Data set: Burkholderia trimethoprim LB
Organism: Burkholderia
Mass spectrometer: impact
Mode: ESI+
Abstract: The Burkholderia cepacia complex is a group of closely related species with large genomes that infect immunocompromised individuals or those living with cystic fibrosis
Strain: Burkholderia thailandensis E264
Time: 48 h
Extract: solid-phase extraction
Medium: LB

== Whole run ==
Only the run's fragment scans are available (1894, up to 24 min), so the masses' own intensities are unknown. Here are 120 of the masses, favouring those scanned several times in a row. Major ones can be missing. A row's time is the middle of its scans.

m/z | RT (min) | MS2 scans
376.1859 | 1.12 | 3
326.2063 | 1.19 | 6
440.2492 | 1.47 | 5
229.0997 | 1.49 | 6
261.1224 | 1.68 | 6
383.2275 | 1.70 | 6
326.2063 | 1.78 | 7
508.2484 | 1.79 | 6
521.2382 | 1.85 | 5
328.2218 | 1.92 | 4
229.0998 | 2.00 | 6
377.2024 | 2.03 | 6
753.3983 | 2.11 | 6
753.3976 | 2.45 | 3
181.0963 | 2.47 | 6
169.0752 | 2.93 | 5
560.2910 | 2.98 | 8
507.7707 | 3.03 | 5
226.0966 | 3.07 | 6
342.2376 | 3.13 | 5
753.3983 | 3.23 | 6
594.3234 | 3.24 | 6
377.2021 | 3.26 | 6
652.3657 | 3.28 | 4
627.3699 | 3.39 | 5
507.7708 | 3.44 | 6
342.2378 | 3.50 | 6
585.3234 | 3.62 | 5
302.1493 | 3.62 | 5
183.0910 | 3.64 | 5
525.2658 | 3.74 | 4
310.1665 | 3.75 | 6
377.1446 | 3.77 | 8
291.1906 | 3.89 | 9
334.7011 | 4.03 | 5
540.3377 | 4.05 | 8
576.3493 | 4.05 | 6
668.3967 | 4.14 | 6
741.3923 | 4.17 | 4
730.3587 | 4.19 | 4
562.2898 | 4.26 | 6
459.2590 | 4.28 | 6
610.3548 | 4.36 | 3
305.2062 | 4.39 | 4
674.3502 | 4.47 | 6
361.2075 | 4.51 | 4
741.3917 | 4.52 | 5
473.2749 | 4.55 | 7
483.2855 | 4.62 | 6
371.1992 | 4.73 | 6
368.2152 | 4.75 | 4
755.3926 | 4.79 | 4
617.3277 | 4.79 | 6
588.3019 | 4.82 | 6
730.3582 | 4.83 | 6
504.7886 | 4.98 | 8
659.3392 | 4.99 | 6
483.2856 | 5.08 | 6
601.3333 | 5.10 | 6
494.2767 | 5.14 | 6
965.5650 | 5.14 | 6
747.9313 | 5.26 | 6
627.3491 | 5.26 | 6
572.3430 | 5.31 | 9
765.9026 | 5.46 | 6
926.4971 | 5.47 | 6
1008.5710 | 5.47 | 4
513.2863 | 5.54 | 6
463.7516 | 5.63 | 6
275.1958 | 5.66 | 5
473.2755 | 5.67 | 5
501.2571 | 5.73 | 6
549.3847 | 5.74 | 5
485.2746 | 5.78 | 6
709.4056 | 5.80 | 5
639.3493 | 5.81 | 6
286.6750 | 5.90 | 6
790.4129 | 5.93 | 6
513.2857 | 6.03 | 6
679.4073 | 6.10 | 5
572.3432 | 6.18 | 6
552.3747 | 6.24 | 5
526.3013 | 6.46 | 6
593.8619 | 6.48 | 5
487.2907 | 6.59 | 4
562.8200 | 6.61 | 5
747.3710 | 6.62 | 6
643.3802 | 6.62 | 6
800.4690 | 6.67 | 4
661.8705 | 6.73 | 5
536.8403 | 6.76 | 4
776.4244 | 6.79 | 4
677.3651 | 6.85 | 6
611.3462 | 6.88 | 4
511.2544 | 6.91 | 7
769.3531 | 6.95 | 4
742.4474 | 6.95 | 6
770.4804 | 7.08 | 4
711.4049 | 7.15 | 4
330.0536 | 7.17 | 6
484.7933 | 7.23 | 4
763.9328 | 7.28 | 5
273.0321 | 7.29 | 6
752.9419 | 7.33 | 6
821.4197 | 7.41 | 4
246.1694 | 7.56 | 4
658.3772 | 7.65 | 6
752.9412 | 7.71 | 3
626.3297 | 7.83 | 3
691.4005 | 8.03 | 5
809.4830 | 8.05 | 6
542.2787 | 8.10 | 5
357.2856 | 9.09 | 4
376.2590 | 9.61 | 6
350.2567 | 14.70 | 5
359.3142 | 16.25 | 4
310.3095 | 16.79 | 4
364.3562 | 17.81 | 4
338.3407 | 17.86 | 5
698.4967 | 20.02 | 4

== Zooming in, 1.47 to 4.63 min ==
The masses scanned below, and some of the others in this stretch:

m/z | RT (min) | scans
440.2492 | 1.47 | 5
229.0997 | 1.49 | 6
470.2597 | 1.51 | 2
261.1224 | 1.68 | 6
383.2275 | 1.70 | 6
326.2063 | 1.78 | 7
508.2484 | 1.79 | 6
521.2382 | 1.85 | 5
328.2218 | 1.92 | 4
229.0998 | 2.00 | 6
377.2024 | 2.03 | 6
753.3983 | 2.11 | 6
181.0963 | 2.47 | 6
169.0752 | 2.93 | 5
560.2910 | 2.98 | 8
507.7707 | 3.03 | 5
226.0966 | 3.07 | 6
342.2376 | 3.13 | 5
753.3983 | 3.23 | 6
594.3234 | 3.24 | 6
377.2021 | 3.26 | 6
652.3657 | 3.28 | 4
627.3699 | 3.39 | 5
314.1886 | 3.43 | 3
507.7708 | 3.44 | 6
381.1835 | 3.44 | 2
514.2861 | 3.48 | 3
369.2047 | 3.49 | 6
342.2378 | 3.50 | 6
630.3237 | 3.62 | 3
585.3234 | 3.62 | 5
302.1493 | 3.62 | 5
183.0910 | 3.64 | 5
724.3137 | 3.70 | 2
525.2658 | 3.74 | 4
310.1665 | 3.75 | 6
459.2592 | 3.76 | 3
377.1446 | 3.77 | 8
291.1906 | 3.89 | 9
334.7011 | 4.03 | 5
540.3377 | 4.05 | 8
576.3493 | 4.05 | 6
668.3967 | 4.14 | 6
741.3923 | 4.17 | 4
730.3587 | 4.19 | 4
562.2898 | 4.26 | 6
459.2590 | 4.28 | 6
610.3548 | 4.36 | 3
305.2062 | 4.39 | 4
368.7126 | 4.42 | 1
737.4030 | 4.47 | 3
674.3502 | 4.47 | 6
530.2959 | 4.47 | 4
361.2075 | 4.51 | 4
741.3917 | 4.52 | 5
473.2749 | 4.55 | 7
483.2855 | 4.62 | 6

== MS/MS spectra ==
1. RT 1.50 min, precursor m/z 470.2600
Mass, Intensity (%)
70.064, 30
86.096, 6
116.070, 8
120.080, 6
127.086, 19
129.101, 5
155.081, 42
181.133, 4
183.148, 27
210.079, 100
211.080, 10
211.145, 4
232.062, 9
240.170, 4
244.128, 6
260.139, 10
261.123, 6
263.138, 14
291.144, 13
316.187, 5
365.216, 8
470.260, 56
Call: C21H36N5O7+; most likely C21H35N5O7 as [M+H]+. No structure assigned. Confidence 0.98. Class: Polypeptides.
Chance of each structure for C21H35N5O7 [M+H]+:
- 0.12 CCC(C)C(NC(=O)C1CCCN1C(=O)C1CCCN1C(=O)CN)C(=O)NC(CO)C(=O)O (in silico)
- 0.04 CC(C)CC(NC(=O)C1CCCN1C(=O)C1CCCN1C(=O)CN)C(=O)NC(CO)C(=O)O (in silico)
- 0.84 not listed
Peak formulas, by exact mass:
- 470.260 = C21H36N5O7+ (precursor)
- 365.216 = C18H29N4O4+
- 316.187 = C14H26N3O5+
- 263.138 = C14H19N2O3+
- 261.123 = C14H17N2O3+
- 260.139 = C14H18N3O2+
- 244.128 = C10H18N3O4+
- 240.170 = C12H22N3O2+
- 210.079 = C13H10N2O+•
- 155.081 = C7H11N2O2+
- 129.101 = C6H13N2O+
- 127.086 = C6H11N2O+
- 116.070 = C5H10NO2+
- 86.096 = C5H12N+
- 70.064 = C4H8N+

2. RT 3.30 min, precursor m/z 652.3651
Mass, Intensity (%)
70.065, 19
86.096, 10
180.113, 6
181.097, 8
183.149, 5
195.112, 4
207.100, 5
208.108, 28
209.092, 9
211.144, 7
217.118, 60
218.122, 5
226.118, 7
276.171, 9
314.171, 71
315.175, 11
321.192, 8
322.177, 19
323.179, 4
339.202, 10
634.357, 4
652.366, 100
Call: C30H50N7O9+; most likely C30H49N7O9 as [M+H]+. No structure assigned. Confidence 0.96. Class: Polypeptides.
Chance of each structure for C30H49N7O9 [M+H]+:
- 0.16 CC(C)CC(NC(=O)C1CCCN1C(=O)C(N)CCC(N)=O)C(=O)N1CCCC1C(=O)N1CCCC1C(=O)NC(C(=O)O)C(C)O (in silico)
- 0.84 not listed
Peak formulas, by exact mass:
- 652.366 = C30H50N7O9+ (precursor)
- 634.357 = C30H48N7O8+
- 321.192 = C16H25N4O3+
- 276.171 = C15H22N3O2+
- 226.118 = C10H16N3O3+
- 211.144 = C11H19N2O2+
- 209.092 = C10H13N2O3+
- 208.108 = C10H14N3O2+
- 195.112 = C10H15N2O2+
- 181.097 = C9H13N2O2+
- 180.113 = C9H14N3O+
- 86.096 = C5H12N+
- 70.065 = C4H8N+

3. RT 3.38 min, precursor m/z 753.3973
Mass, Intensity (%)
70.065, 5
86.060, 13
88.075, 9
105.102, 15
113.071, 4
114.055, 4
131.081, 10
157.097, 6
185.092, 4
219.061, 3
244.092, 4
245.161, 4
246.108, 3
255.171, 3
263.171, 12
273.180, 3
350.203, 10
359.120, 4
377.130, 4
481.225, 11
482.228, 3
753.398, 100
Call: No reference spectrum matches. No formula scored well. By mass alone: 131.081 C5H11N2O2+, 114.055 C5H8NO2+, 113.071 C5H9N2O+, 105.102 C4H13N2O+, 88.075 C4H10NO+, 86.060 C4H8NO+, 70.065 C4H8N+.

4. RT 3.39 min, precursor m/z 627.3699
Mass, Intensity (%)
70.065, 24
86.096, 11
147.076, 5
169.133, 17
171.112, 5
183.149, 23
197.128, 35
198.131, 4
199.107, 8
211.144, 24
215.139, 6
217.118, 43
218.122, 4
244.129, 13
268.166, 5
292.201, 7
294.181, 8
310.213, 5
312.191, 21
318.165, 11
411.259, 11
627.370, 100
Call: Tentatively CCC(C)C(NC(=O)C1CCCN1C(=O)C(N)C(C)C)C(=O)NC(C(=O)N1CCCC1C(=O)NC(C(=O)O)C(C)O)C(C)O or a related isomer (C29H50N6O9, [M+H]+). Confidence 0.52. Class: Polypeptides.
Chance of each structure for C29H50N6O9 [M+H]+:
- 0.12 CCC(C)C(NC(=O)C1CCCN1C(=O)C(N)C(C)C)C(=O)NC(C(=O)N1CCCC1C(=O)NC(C(=O)O)C(C)O)C(C)O
- 0.03 CC(C)CC(NC(=O)C1CCCN1C(=O)C(N)C(C)C)C(=O)NC(C(=O)N1CCCC1C(=O)NC(C(=O)O)C(C)O)C(C)O (in silico)
- 0.85 not listed
Peak formulas, by exact mass:
- 627.370 = C29H51N6O9+ (precursor)
- 318.165 = C13H24N3O6+
- 312.191 = C15H26N3O4+
- 310.213 = C16H28N3O3+
- 294.181 = C15H24N3O3+
- 292.201 = C16H26N3O2+
- 244.129 = C10H18N3O4+
- 215.139 = C10H19N2O3+
- 211.144 = C11H19N2O2+
- 199.107 = C9H15N2O3+
- 197.128 = C10H17N2O2+
- 171.112 = C8H15N2O2+
- 169.133 = C9H17N2O+
- 147.076 = C5H11N2O3+
- 86.096 = C5H12N+
- 70.065 = C4H8N+

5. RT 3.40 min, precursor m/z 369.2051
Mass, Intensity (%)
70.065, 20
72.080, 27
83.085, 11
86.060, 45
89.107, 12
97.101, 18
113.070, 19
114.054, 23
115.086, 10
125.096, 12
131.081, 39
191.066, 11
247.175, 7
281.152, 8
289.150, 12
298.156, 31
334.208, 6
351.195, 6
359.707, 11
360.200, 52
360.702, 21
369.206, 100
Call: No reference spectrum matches. No formula scored well. Mass differences fit H2O to 351.195. By mass alone: 131.081 C5H11N2O2+, 115.086 C5H11N2O+, 114.054 C5H8NO2+, 113.070 C5H9N2O+, 97.101 C7H13+, 89.107 C4H13N2+, 86.060 C4H8NO+, 83.085 C6H11+, 72.080 C4H10N+, 70.065 C4H8N+.

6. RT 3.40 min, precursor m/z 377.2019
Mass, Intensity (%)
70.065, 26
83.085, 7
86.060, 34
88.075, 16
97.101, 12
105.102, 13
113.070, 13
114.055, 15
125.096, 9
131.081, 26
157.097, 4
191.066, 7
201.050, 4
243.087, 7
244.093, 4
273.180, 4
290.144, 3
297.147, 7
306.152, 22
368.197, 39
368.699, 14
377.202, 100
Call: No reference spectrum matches. No formula scored well. By mass alone: 131.081 C5H11N2O2+, 114.055 C5H8NO2+, 113.070 C5H9N2O+, 105.102 C4H13N2O+, 97.101 C7H13+, 88.075 C4H10NO+, 86.060 C4H8NO+, 83.085 C6H11+, 70.065 C4H8N+.

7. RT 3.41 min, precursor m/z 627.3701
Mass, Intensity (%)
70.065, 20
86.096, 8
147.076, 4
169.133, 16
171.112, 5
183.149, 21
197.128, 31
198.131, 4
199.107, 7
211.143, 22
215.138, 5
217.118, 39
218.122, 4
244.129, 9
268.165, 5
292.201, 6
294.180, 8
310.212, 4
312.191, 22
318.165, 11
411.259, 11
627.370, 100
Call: Tentatively CCC(C)C(NC(=O)C1CCCN1C(=O)C(N)C(C)C)C(=O)NC(C(=O)N1CCCC1C(=O)NC(C(=O)O)C(C)O)C(C)O or a related isomer (C29H50N6O9, [M+H]+). Confidence 0.52.
Chance of each structure for C29H50N6O9 [M+H]+:
- 0.12 CCC(C)C(NC(=O)C1CCCN1C(=O)C(N)C(C)C)C(=O)NC(C(=O)N1CCCC1C(=O)NC(C(=O)O)C(C)O)C(C)O
- 0.03 CC(C)CC(NC(=O)C1CCCN1C(=O)C(N)C(C)C)C(=O)NC(C(=O)N1CCCC1C(=O)NC(C(=O)O)C(C)O)C(C)O (in silico)
- 0.85 not listed
Peak formulas, by exact mass:
- 627.370 = C29H51N6O9+ (precursor)
- 318.165 = C13H24N3O6+
- 312.191 = C15H26N3O4+
- 310.212 = C16H28N3O3+
- 294.180 = C15H24N3O3+
- 292.201 = C16H26N3O2+
- 268.165 = C13H22N3O3+
- 244.129 = C10H18N3O4+
- 217.118 = C9H17N2O4+
- 215.138 = C10H19N2O3+
- 211.143 = C11H19N2O2+
- 199.107 = C9H15N2O3+
- 197.128 = C10H17N2O2+
- 171.112 = C8H15N2O2+
- 169.133 = C9H17N2O+
- 147.076 = C5H11N2O3+
- 86.096 = C5H12N+
- 70.065 = C4H8N+

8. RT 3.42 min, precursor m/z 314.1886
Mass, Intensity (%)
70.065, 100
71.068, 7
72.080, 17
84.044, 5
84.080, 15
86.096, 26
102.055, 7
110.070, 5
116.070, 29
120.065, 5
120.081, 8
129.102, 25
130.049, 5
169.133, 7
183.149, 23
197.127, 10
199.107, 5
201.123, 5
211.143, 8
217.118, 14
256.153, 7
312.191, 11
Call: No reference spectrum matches. Tentative formulas, best first: C15H28N3O2S+ 0.13. By mass alone: 129.102 C6H13N2O+, 116.070 C5H10NO2+, 102.055 C4H8NO2+, 86.096 C5H12N+, 84.080 C5H10N+, 72.080 C4H10N+, 70.065 C4H8N+.

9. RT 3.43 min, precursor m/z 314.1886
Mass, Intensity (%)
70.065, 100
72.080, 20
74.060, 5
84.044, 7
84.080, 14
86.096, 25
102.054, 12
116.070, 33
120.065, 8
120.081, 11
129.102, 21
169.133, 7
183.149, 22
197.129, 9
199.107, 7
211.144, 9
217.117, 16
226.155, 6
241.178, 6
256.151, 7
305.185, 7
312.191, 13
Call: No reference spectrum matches. Tentative formulas, best first: C15H28N3O2S+ 0.11. By mass alone: 129.102 C6H13N2O+, 116.070 C5H10NO2+, 102.054 C4H8NO2+, 86.096 C5H12N+, 84.080 C5H10N+, 84.044 C4H6NO+, 74.060 C3H8NO+, 72.080 C4H10N+, 70.065 C4H8N+.

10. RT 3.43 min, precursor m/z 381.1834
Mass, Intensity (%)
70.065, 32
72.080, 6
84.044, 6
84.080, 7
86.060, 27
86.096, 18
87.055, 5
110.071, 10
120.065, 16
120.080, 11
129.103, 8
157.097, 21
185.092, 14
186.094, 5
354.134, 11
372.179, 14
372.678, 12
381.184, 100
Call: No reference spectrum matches. Tentative formulas, best first: C19H29N2O4S+ 0.36. By mass alone: 129.103 C6H13N2O+, 120.065 C4H10NO3+, 110.071 C5H8N3+, 87.055 C3H7N2O+, 86.096 C5H12N+, 86.060 C4H8NO+, 84.080 C5H10N+, 84.044 C4H6NO+, 72.080 C4H10N+, 70.065 C4H8N+.

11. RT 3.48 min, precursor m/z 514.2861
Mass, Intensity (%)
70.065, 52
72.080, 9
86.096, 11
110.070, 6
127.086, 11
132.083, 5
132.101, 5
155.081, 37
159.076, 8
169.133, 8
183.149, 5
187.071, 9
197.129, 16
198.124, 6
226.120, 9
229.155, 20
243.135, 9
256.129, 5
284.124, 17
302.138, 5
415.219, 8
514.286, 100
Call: C23H40N5O8+; most likely C23H39N5O8 as [M+H]+. No structure assigned. Confidence 0.96.
Peak formulas, by exact mass:
- 514.286 = C23H40N5O8+ (precursor)
- 415.219 = C18H31N4O7+
- 284.124 = C12H18N3O5+
- 256.129 = C11H18N3O4+
- 243.135 = C14H17N3O+•
- 229.155 = C11H21N2O3+
- 198.124 = C9H16N3O2+
- 197.129 = C10H17N2O2+
- 187.071 = C7H11N2O4+
- 169.133 = C9H17N2O+
- 159.076 = C6H11N2O3+
- 155.081 = C7H11N2O2+
- 132.101 = C6H14NO2+
- 127.086 = C6H11N2O+
- 86.096 = C5H12N+
- 72.080 = C4H10N+
- 70.065 = C4H8N+

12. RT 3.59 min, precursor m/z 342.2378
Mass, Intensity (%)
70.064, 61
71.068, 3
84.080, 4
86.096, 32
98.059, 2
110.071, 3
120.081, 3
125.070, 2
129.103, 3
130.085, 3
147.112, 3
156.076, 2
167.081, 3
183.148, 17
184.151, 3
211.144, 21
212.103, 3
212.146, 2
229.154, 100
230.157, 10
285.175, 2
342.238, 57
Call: Neutral formula C17H31N3O4 ([M+H]+); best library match diprotin A, SMILES CCC(C)C(N)C(=O)N1CCCC1C(=O)NC(C(=O)O)C(C)CC. No standard was run, so an isomer is possible. (Carboxylic acids and derivatives).
Peak formulas, by exact mass:
- 342.238 = C17H32N3O4+ (precursor)
- 229.154 = C11H21N2O3+
- 211.144 = C11H19N2O2+
- 129.103 = C6H13N2O+
- 98.059 = C5H8NO+
- 86.096 = C5H12N+
- 84.080 = C5H10N+
- 70.064 = C4H8N+

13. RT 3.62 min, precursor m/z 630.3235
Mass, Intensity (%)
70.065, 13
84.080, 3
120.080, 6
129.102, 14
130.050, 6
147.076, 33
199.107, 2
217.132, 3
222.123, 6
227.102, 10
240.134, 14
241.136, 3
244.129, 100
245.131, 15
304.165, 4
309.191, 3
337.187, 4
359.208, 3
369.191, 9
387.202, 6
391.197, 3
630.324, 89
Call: C30H44N7O8+; most likely C30H43N7O8 as [M+H]+. No structure assigned. Confidence 0.98. Class: Polypeptides.
Chance of each structure for C30H43N7O8 [M+H]+:
- 0.23 NCCCCC(NC(=O)C1CCC(=O)N1)C(=O)NC(Cc1ccccc1)C(=O)N1CCCC1C(=O)NC(CCC(N)=O)C(=O)O (in silico)
- 0.77 not listed
Peak formulas, by exact mass:
- 630.324 = C30H44N7O8+ (precursor)
- 240.134 = C11H18N3O3+
- 222.123 = C11H16N3O2+
- 147.076 = C5H11N2O3+
- 130.050 = C5H8NO3+
- 129.102 = C6H13N2O+
- 70.065 = C4H8N+

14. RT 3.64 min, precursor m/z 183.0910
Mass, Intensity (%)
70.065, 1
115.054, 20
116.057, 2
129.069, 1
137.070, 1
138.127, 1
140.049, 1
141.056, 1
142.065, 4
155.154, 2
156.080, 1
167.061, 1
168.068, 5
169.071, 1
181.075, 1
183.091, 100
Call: [M+H]+ of C12H10N2: Harman, Cc1nccc2c1[nH]c1ccccc12. Confidence 0.92. Class: Harmala alkaloids.
Chance of each structure for C12H10N2 [M+H]+:
- 0.92 Harman, Cc1nccc2c1[nH]c1ccccc12
- 0.08 not listed
Peak formulas, by exact mass:
- 183.091 = C12H11N2+ (precursor)
- 168.068 = C11H8N2+•
- 167.061 = C11H7N2+
- 142.065 = C10H8N+
- 115.054 = C9H7+

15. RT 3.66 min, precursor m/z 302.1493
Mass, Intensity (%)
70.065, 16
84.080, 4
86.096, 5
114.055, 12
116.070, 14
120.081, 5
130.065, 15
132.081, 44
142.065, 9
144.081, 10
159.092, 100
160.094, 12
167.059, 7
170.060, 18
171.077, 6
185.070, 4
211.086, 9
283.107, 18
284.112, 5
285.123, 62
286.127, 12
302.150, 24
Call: C16H19N3O3, [M+H]+: trp-pro or an isomer (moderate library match). NC(Cc1c[nH]c2ccccc12)C(=O)N1CCCC1C(=O)O.
Peak formulas, by exact mass:
- 302.150 = C16H20N3O3+ (precursor)
- 285.123 = C16H17N2O3+
- 170.060 = C11H8NO+
- 159.092 = C10H11N2+
- 144.081 = C10H10N+
- 132.081 = C9H10N+

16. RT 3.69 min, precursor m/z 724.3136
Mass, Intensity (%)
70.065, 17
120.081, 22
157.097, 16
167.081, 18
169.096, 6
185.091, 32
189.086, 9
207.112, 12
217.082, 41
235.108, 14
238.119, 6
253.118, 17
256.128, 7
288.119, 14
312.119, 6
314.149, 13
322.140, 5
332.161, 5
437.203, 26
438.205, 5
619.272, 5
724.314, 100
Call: C31H46N7O13+; most likely C31H45N7O13 as [M+H]+. No structure assigned. Confidence 0.90.
Peak formulas, by exact mass:
- 724.314 = C31H46N7O13+ (precursor)
- 619.272 = C28H39N6O10+
- 314.149 = C17H20N3O3+
- 256.128 = C11H18N3O4+
- 238.119 = C11H16N3O3+
- 235.108 = C12H15N2O3+
- 207.112 = C11H15N2O2+
- 189.086 = C7H13N2O4+
- 185.091 = C8H13N2O3+
- 169.096 = C8H13N2O2+
- 167.081 = C8H11N2O2+
- 157.097 = C7H13N2O2+
- 70.065 = C4H8N+

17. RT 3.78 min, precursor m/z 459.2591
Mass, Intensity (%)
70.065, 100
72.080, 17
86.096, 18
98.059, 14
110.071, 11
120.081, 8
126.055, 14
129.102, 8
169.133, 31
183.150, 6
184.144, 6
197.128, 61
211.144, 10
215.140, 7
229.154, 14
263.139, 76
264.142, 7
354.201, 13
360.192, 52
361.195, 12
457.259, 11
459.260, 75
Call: C24H35N4O5+; most likely C24H34N4O5 as [M+H]+. No structure assigned. Confidence 0.97. Class: Polypeptides.
Chance of each structure for C24H34N4O5 [M+H]+:
- 0.22 CC(C)C(N)C(=O)N1CCCC1C(=O)N1CCCC1C(=O)NC(Cc1ccccc1)C(=O)O (in silico)
- 0.78 not listed
Peak formulas, by exact mass:
- 459.260 = C24H35N4O5+ (precursor)
- 360.192 = C19H26N3O4+
- 354.201 = C17H28N3O5+
- 263.139 = C14H19N2O3+
- 229.154 = C11H21N2O3+
- 211.144 = C11H19N2O2+
- 197.128 = C10H17N2O2+
- 184.144 = C9H18N3O+
- 169.133 = C9H17N2O+
- 129.102 = C6H13N2O+
- 126.055 = C6H8NO2+
- 110.071 = C5H8N3+
- 98.059 = C5H8NO+
- 86.096 = C5H12N+
- 72.080 = C4H10N+
- 70.065 = C4H8N+

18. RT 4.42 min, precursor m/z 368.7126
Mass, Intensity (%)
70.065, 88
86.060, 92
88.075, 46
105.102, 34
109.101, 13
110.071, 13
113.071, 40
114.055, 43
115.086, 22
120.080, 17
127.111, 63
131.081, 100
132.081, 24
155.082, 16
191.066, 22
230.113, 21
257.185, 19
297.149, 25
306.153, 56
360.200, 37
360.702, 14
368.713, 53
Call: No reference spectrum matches. No formula scored well. By mass alone: 132.081 C9H10N+, 131.081 C5H11N2O2+, 115.086 C5H11N2O+, 114.055 C5H8NO2+, 113.071 C5H9N2O+, 110.071 C5H8N3+, 109.101 C8H13+, 105.102 C4H13N2O+, 88.075 C4H10NO+, 86.060 C4H8NO+, 70.065 C4H8N+.

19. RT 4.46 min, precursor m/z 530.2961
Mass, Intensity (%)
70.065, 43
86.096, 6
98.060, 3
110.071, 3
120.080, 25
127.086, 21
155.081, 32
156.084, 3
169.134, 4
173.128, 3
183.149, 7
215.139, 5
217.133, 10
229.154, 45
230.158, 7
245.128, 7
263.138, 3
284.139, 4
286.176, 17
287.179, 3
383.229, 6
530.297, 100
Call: Tentatively CCC(C)C(NC(=O)C1CCCN1C(=O)CNC(=O)C1CCCN1C(=O)C(N)Cc1ccccc1)C(=O)O or a related isomer (C27H39N5O6, [M+H]+). Confidence 0.53. Class: Polypeptides.
Chance of each structure for C27H39N5O6 [M+H]+:
- 0.40 CCC(C)C(NC(=O)C1CCCN1C(=O)CNC(=O)C1CCCN1C(=O)C(N)Cc1ccccc1)C(=O)O
- 0.04 CC(C)CC(NC(=O)C1CCCN1C(=O)CNC(=O)C1CCCN1C(=O)C(N)Cc1ccccc1)C(=O)O (in silico)
- 0.56 not listed
Peak formulas, by exact mass:
- 530.297 = C27H40N5O6+ (precursor)
- 383.229 = C18H31N4O5+
- 286.176 = C13H24N3O4+
- 284.139 = C16H18N3O2+
- 263.138 = C14H19N2O3+
- 245.128 = C14H17N2O2+
- 229.154 = C11H21N2O3+
- 217.133 = C13H17N2O+
- 215.139 = C10H19N2O3+
- 173.128 = C8H17N2O2+
- 155.081 = C7H11N2O2+
- 127.086 = C6H11N2O+
- 110.071 = C5H8N3+
- 98.060 = C5H8NO+
- 86.096 = C5H12N+
- 70.065 = C4H8N+

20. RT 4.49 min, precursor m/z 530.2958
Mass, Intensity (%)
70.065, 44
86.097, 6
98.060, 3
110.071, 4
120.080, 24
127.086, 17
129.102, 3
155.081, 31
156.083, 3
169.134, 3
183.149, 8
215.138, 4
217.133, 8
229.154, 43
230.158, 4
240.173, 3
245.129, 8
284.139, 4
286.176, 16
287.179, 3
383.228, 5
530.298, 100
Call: Tentatively CCC(C)C(NC(=O)C1CCCN1C(=O)CNC(=O)C1CCCN1C(=O)C(N)Cc1ccccc1)C(=O)O or a related isomer (C27H39N5O6, [M+H]+). Confidence 0.53.
Chance of each structure for C27H39N5O6 [M+H]+:
- 0.40 CCC(C)C(NC(=O)C1CCCN1C(=O)CNC(=O)C1CCCN1C(=O)C(N)Cc1ccccc1)C(=O)O
- 0.04 CC(C)CC(NC(=O)C1CCCN1C(=O)CNC(=O)C1CCCN1C(=O)C(N)Cc1ccccc1)C(=O)O (in silico)
- 0.56 not listed
Peak formulas, by exact mass:
- 530.298 = C27H40N5O6+ (precursor)
- 383.228 = C18H31N4O5+
- 286.176 = C13H24N3O4+
- 284.139 = C16H18N3O2+
- 245.129 = C14H17N2O2+
- 240.173 = C17H22N+
- 229.154 = C11H21N2O3+
- 217.133 = C13H17N2O+
- 215.138 = C10H19N2O3+
- 169.134 = C9H17N2O+
- 155.081 = C7H11N2O2+
- 129.102 = C6H13N2O+
- 127.086 = C6H11N2O+
- 110.071 = C5H8N3+
- 98.060 = C5H8NO+
- 86.097 = C5H12N+
- 70.065 = C4H8N+

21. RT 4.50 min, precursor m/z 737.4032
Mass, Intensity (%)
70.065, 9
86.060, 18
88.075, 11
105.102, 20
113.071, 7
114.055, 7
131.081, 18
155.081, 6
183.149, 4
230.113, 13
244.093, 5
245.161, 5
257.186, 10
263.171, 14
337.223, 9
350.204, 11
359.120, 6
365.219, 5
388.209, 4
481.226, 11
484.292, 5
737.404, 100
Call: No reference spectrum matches. No formula scored well. By mass alone: 131.081 C5H11N2O2+, 114.055 C5H8NO2+, 113.071 C5H9N2O+, 105.102 C4H13N2O+, 88.075 C4H10NO+, 86.060 C4H8NO+, 70.065 C4H8N+.

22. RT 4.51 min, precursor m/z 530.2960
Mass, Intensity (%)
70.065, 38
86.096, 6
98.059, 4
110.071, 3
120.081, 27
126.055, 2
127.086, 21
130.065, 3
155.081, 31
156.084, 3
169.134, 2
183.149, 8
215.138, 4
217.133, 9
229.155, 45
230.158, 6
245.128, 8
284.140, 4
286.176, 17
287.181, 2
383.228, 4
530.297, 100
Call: Tentatively CCC(C)C(NC(=O)C1CCCN1C(=O)CNC(=O)C1CCCN1C(=O)C(N)Cc1ccccc1)C(=O)O or a related isomer (C27H39N5O6, [M+H]+). Confidence 0.53. Class: Polypeptides.
Chance of each structure for C27H39N5O6 [M+H]+:
- 0.40 CCC(C)C(NC(=O)C1CCCN1C(=O)CNC(=O)C1CCCN1C(=O)C(N)Cc1ccccc1)C(=O)O
- 0.04 CC(C)CC(NC(=O)C1CCCN1C(=O)CNC(=O)C1CCCN1C(=O)C(N)Cc1ccccc1)C(=O)O (in silico)
- 0.56 not listed
Peak formulas, by exact mass:
- 530.297 = C27H40N5O6+ (precursor)
- 383.228 = C18H31N4O5+
- 286.176 = C13H24N3O4+
- 284.140 = C16H18N3O2+
- 245.128 = C14H17N2O2+
- 229.155 = C11H21N2O3+
- 217.133 = C13H17N2O+
- 215.138 = C10H19N2O3+
- 169.134 = C9H17N2O+
- 155.081 = C7H11N2O2+
- 130.065 = C9H8N+
- 127.086 = C6H11N2O+
- 126.055 = C6H8NO2+
- 110.071 = C5H8N3+
- 98.059 = C5H8NO+
- 86.096 = C5H12N+
- 70.065 = C4H8N+

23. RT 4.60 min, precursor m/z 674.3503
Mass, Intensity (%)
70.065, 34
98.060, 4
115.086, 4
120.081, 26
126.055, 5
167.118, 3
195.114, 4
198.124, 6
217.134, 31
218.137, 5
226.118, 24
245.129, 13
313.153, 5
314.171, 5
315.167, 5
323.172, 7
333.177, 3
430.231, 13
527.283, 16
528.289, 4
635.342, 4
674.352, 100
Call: [M+H]+ of C32H47N7O9; probably CC(C)C(NC(=O)C(CO)NC(=O)C(CCC(N)=O)NC(=O)C1CCCN1C(=O)C1CCCN1C(=O)C(N)Cc1ccccc1)C(=O)O or a near isomer. Confidence 0.77. Class: Polypeptides.
Peak formulas, by exact mass:
- 674.352 = C32H48N7O9+ (precursor)
- 245.129 = C14H17N2O2+
- 226.118 = C10H16N3O3+
- 217.134 = C13H17N2O+
- 198.124 = C9H16N3O2+
- 167.118 = C9H15N2O+
- 126.055 = C6H8NO2+
- 115.086 = C5H11N2O+
- 98.060 = C5H8NO+
- 70.065 = C4H8N+

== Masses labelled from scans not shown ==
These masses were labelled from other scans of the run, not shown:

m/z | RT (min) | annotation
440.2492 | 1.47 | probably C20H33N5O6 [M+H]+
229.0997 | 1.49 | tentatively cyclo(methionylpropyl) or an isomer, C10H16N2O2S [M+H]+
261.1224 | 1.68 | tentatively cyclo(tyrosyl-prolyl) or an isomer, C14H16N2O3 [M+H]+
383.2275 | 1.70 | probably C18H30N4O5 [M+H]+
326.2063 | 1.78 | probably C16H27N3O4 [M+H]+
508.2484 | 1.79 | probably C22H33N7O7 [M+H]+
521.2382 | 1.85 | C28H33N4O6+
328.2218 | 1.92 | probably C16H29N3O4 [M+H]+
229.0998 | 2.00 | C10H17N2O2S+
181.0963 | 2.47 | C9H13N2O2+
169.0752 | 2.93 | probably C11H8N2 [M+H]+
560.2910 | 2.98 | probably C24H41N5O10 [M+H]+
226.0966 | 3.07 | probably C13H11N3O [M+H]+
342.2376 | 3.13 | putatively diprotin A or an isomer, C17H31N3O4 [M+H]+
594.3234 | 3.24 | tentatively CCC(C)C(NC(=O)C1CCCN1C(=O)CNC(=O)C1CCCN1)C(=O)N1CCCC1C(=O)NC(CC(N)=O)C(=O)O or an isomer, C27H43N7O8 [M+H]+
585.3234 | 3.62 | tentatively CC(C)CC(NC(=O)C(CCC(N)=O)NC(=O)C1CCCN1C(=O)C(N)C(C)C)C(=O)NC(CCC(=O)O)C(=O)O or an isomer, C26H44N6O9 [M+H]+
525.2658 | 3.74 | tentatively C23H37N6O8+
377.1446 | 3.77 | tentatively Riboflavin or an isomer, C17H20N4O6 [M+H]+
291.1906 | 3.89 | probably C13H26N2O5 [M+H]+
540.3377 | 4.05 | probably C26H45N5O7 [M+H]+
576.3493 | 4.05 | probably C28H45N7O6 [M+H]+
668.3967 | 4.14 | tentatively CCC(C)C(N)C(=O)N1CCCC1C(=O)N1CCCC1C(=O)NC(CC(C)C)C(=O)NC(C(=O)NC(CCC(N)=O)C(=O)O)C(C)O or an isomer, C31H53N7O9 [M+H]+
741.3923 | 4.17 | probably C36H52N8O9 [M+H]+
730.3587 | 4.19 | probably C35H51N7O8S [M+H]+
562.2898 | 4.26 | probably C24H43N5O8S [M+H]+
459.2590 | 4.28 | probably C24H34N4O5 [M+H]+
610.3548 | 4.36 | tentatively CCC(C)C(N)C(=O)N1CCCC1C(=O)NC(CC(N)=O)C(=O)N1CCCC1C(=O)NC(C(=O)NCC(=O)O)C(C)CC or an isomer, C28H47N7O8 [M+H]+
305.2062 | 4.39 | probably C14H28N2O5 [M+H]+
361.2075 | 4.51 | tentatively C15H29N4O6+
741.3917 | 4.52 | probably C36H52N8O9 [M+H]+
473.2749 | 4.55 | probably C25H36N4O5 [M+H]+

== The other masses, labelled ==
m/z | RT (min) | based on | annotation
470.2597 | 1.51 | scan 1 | probably C21H35N5O7 [M+H]+
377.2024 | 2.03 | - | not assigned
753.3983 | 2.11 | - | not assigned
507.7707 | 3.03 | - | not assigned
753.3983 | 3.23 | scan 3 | not assigned
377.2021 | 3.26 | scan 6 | not assigned
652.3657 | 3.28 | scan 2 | probably C30H49N7O9 [M+H]+
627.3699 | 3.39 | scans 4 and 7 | tentatively CCC(C)C(NC(=O)C1CCCN1C(=O)C(N)C(C)C)C(=O)NC(C(=O)N1CCCC1C(=O)NC(C(=O)O)C(C)O)C(C)O or an isomer, C29H50N6O9 [M+H]+
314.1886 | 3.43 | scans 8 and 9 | not assigned
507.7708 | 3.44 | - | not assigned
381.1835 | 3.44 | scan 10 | not assigned
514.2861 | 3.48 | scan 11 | probably C23H39N5O8 [M+H]+
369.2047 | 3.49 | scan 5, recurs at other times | not assigned (perhaps background, or a peak's tail)
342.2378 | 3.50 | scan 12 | putatively diprotin A or an isomer, C17H31N3O4 [M+H]+
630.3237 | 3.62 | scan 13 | probably C30H43N7O8 [M+H]+
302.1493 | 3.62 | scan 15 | tentatively trp-pro or an isomer, C16H19N3O3 [M+H]+
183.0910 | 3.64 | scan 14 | Harman, C12H10N2 [M+H]+
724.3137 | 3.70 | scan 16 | probably C31H45N7O13 [M+H]+
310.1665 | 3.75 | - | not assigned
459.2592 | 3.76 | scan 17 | probably C24H34N4O5 [M+H]+
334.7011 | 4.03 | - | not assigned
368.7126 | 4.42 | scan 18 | not assigned
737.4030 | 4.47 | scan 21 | not assigned
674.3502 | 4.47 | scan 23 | likely CC(C)C(NC(=O)C(CO)NC(=O)C(CCC(N)=O)NC(=O)C1CCCN1C(=O)C1CCCN1C(=O)C(N)Cc1ccccc1)C(=O)O or an isomer, C32H47N7O9 [M+H]+
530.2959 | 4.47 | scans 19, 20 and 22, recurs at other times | tentatively CCC(C)C(NC(=O)C1CCCN1C(=O)CNC(=O)C1CCCN1C(=O)C(N)Cc1ccccc1)C(=O)O or an isomer, C27H39N5O6 [M+H]+ (perhaps background, or a peak's tail)
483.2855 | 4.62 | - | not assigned